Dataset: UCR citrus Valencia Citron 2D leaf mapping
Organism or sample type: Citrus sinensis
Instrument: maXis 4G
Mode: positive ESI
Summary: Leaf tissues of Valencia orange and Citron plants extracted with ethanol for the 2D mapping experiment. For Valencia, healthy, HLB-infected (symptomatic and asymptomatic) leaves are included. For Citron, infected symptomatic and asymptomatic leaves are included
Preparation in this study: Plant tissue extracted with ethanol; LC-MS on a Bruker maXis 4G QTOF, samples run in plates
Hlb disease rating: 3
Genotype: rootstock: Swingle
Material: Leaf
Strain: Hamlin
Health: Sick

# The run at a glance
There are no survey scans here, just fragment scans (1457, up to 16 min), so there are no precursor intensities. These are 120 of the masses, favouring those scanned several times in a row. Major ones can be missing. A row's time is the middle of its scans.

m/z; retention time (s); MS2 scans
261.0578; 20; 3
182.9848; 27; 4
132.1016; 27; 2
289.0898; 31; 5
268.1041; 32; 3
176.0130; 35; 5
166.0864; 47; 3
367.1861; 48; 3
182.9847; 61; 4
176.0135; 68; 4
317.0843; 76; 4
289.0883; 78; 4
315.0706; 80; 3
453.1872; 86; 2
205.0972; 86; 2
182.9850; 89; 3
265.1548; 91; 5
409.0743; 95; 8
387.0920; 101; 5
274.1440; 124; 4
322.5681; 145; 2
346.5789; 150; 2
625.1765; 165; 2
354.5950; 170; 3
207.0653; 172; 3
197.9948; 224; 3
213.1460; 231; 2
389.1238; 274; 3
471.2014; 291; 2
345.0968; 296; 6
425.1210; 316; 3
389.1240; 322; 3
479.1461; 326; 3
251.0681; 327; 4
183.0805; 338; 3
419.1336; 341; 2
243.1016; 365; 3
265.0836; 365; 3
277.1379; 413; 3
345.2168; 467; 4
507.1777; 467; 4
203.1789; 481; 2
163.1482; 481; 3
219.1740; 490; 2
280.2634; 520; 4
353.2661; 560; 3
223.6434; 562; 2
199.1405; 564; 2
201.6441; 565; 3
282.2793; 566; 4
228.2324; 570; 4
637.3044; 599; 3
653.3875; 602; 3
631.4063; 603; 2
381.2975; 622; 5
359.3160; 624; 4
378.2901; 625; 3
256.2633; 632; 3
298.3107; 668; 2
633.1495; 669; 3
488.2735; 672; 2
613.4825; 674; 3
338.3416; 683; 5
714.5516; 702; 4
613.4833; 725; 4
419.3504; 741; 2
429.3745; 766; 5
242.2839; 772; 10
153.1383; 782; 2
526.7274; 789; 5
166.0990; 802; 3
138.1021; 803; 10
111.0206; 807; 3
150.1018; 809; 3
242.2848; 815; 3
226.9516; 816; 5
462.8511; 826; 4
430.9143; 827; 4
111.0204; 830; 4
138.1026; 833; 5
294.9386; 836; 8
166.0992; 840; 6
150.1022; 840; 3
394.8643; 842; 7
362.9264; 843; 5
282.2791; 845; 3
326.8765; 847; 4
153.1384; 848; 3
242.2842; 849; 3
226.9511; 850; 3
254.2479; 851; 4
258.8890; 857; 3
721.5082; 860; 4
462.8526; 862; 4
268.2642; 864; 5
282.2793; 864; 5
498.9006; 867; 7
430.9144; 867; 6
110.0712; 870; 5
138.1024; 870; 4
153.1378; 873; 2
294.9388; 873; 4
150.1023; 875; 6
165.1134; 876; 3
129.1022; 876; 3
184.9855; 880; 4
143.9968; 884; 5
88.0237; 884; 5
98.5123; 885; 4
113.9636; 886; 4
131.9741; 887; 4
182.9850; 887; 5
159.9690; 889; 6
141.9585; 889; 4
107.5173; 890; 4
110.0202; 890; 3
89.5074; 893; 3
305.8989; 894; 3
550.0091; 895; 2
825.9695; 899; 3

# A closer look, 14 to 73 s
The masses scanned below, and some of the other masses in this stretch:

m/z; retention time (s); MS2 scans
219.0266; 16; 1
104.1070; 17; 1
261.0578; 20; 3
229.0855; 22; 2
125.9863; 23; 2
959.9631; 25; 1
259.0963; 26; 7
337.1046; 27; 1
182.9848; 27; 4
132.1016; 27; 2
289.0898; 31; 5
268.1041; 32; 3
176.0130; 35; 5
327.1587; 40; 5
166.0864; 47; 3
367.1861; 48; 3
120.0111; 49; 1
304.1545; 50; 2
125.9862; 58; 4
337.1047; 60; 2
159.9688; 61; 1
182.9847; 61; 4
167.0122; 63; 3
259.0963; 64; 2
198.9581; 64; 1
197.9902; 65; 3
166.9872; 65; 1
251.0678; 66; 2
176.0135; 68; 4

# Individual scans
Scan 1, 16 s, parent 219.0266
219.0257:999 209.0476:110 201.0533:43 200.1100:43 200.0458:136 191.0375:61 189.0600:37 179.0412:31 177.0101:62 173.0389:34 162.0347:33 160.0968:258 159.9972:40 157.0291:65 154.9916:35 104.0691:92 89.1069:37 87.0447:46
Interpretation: Not annotated.

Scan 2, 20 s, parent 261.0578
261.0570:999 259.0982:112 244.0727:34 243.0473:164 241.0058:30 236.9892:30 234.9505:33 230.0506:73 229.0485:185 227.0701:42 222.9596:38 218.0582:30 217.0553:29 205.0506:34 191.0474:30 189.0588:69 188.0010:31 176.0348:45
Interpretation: Best ion formula, uncertain: C8H14NaO8+. This ion alone may not settle the call.

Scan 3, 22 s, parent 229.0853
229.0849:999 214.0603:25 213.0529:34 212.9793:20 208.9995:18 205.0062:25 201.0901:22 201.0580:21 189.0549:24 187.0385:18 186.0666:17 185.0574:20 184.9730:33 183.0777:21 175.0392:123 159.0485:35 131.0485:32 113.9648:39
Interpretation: Composition C14H13O3+; not identified further.

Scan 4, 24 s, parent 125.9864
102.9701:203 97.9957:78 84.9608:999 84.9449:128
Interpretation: Reads as inorganic or metal-containing ion.

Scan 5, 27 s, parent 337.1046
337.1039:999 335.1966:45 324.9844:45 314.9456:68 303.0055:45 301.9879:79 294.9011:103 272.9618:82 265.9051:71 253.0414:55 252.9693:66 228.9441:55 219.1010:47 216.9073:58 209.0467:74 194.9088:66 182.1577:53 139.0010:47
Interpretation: Best ion formula, uncertain: C16H21N2O2S2+. A better scan would help confirm this.

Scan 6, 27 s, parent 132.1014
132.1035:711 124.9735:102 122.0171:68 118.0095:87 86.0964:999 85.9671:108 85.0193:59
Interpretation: Neutral losses: CH2O2 to 86.0964. Tentative formulas, best first: C6H14NO2+ 0.22.

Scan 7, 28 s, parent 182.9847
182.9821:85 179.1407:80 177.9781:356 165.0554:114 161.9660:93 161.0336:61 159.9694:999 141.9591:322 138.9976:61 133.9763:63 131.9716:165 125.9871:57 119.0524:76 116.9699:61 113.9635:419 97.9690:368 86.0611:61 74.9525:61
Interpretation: Reads as inorganic or metal-containing ion.

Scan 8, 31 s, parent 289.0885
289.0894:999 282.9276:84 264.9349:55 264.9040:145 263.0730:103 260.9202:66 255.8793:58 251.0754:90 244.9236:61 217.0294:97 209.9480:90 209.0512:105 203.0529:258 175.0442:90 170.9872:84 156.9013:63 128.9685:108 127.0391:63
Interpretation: Composition C10H18NaO8+; not identified further. A better scan would help confirm this.

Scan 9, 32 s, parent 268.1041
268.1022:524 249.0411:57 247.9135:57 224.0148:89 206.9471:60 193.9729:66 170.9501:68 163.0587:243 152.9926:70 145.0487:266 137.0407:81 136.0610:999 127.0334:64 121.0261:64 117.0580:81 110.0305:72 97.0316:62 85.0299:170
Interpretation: Likely formula C10H13N5O4 ([M+H]+, ion C10H14N5O4+).
Annotated peaks:
- 136.0610 C5H6N5+ (loss of C5H8O4)
- 145.0487 C6H9O4+ (loss of C4H5N5)
- 268.1022 precursor
Possible structures for C10H13N5O4 [M+H]+ (probability):
- Adenosine, Nc1ncnc2c1ncn2C1OC(CO)C(O)C1O: 26%
- 2-(hydroxymethyl)-5-(2-imino-1H-purin-9-yl)oxolane-3,4-diol, N=c1nc2c(c[nH]1)ncn2C1OC(CO)C(O)C1O: 7%
- none of these: 67%

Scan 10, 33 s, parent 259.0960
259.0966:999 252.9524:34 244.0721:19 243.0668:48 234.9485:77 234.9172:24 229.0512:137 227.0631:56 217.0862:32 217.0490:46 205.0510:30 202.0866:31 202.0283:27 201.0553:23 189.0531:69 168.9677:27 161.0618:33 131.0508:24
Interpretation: Best ion formula, uncertain: C15H15O4+.

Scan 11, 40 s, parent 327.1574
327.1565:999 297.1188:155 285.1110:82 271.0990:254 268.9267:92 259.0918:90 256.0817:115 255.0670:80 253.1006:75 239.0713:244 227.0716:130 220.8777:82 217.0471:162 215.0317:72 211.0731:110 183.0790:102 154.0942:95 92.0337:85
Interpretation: Best ion formula, uncertain: C20H23O4+. A better scan would help confirm this.

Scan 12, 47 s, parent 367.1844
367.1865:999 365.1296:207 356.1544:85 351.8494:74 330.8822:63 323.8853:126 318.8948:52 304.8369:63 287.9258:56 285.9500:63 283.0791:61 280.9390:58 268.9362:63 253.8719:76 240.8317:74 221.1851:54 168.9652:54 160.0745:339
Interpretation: Best ion formula, uncertain: C18H27N2O6+. A better scan would help confirm this.

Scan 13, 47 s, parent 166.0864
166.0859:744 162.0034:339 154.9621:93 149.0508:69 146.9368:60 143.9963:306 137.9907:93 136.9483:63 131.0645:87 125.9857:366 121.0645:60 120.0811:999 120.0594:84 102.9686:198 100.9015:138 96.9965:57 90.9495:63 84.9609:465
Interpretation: [M+H]+ of C9H11NO2, probably Phenylalanine, NC(Cc1ccccc1)C(=O)O. Much of the strong signal is not assigned to this ion.

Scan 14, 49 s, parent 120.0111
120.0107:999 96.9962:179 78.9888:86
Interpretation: Best ion formula, uncertain: C3H6NO2S+. A better scan would help confirm this.

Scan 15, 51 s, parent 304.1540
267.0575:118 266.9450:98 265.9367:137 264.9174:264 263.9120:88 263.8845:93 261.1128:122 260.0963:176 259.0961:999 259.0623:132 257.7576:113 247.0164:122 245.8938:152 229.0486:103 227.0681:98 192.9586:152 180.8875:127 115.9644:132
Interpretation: Best ion formula, uncertain: C17H22NO4+. A better scan would help confirm this. Much of the strong signal is not assigned to this ion.

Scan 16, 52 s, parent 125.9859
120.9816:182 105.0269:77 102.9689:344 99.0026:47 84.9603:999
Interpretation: Likely calcium adduct ion: CaC3H4NO2+.

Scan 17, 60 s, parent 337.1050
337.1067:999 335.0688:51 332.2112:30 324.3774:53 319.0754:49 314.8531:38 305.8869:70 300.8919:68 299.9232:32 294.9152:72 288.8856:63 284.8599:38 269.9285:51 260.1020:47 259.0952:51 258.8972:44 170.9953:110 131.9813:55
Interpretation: Best ion formula, uncertain: C18H18NaO5+. This ion alone may not settle the call.

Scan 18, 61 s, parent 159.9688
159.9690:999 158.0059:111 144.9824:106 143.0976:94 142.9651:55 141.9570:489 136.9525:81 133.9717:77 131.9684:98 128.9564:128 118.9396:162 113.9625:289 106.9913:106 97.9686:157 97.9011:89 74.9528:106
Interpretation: Reads as inorganic or metal-containing ion. A better scan would help confirm this.

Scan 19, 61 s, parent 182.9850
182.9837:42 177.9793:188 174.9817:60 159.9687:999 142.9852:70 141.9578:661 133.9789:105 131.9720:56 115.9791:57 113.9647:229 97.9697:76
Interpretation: Reads as inorganic or metal-containing ion.

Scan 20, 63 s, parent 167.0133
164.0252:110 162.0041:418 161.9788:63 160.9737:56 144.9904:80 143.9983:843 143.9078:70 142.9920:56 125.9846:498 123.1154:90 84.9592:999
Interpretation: Likely calcium adduct ion: CaC5H7N2O2+. A better scan would help confirm this.

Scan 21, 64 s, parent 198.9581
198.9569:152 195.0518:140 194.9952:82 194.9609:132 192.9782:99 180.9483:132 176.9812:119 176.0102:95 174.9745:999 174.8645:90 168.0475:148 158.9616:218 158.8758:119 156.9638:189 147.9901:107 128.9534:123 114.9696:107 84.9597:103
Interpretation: Reads as inorganic or metal-containing ion. A better scan would help confirm this.

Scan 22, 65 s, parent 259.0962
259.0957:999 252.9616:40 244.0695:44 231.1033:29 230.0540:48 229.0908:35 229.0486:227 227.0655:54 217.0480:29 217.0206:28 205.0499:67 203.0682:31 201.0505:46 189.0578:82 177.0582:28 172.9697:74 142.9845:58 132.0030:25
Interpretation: Composition C15H15O4+; not identified further.

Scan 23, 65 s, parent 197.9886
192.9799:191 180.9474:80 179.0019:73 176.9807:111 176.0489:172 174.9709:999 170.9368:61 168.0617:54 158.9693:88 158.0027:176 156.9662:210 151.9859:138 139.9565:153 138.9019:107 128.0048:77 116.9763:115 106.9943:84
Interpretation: Reads as inorganic or metal-containing ion. A better scan would help confirm this.

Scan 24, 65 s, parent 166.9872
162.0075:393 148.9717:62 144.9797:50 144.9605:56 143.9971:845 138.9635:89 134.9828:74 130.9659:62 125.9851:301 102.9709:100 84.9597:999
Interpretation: Reads as inorganic or metal-containing ion.

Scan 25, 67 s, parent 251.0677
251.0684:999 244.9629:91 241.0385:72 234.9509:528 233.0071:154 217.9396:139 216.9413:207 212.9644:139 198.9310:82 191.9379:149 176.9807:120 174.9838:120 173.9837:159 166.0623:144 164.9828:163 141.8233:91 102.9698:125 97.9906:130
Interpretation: Best ion formula, uncertain: C14H12NaO3+. This ion alone may not settle the call. Much of the strong signal is not assigned to this ion.

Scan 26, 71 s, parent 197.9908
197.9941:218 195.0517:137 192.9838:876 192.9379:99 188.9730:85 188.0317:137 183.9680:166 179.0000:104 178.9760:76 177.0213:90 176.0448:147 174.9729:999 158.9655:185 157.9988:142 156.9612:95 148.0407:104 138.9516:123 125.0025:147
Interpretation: Reads as inorganic or metal-containing ion. A better scan would help confirm this.

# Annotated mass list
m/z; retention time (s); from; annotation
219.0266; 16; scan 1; no label
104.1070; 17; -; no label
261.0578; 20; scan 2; tentatively C8H14NaO8+
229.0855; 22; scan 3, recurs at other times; probably C14H13O3+ (perhaps background, or a peak's tail)
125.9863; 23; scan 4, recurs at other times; probably an inorganic or metal-containing ion (perhaps background, or a peak's tail)
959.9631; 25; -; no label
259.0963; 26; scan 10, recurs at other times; tentatively C15H15O4+ (perhaps background, or a peak's tail)
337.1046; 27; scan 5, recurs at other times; tentatively C16H21N2O2S2+ (perhaps background, or a peak's tail)
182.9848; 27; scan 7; probably an inorganic or metal-containing ion
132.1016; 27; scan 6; no label
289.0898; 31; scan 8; probably C10H18NaO8+
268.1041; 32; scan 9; probably C10H13N5O4 [M+H]+
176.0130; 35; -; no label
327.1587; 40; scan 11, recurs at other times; tentatively C20H23O4+ (perhaps background, or a peak's tail)
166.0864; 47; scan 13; likely Phenylalanine, C9H11NO2 [M+H]+ (the spectrum may be mixed)
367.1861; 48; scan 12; tentatively C18H27N2O6+
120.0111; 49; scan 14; tentatively C3H6NO2S+
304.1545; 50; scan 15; tentatively C17H22NO4+ (the spectrum may be mixed)
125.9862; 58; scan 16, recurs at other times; probably a calcium adduct ion (perhaps background, or a peak's tail)
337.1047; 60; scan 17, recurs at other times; tentatively C18H18NaO5+ (perhaps background, or a peak's tail)
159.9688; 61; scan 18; probably an inorganic or metal-containing ion
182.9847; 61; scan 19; probably an inorganic or metal-containing ion
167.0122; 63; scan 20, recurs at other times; probably a calcium adduct ion (perhaps background, or a peak's tail)
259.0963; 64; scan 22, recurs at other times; probably C15H15O4+ (perhaps background, or a peak's tail)
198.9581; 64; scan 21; probably an inorganic or metal-containing ion
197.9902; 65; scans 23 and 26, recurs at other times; probably an inorganic or metal-containing ion (perhaps background, or a peak's tail)
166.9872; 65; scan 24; probably an inorganic or metal-containing ion
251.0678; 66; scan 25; tentatively C14H12NaO3+ (the spectrum may be mixed)
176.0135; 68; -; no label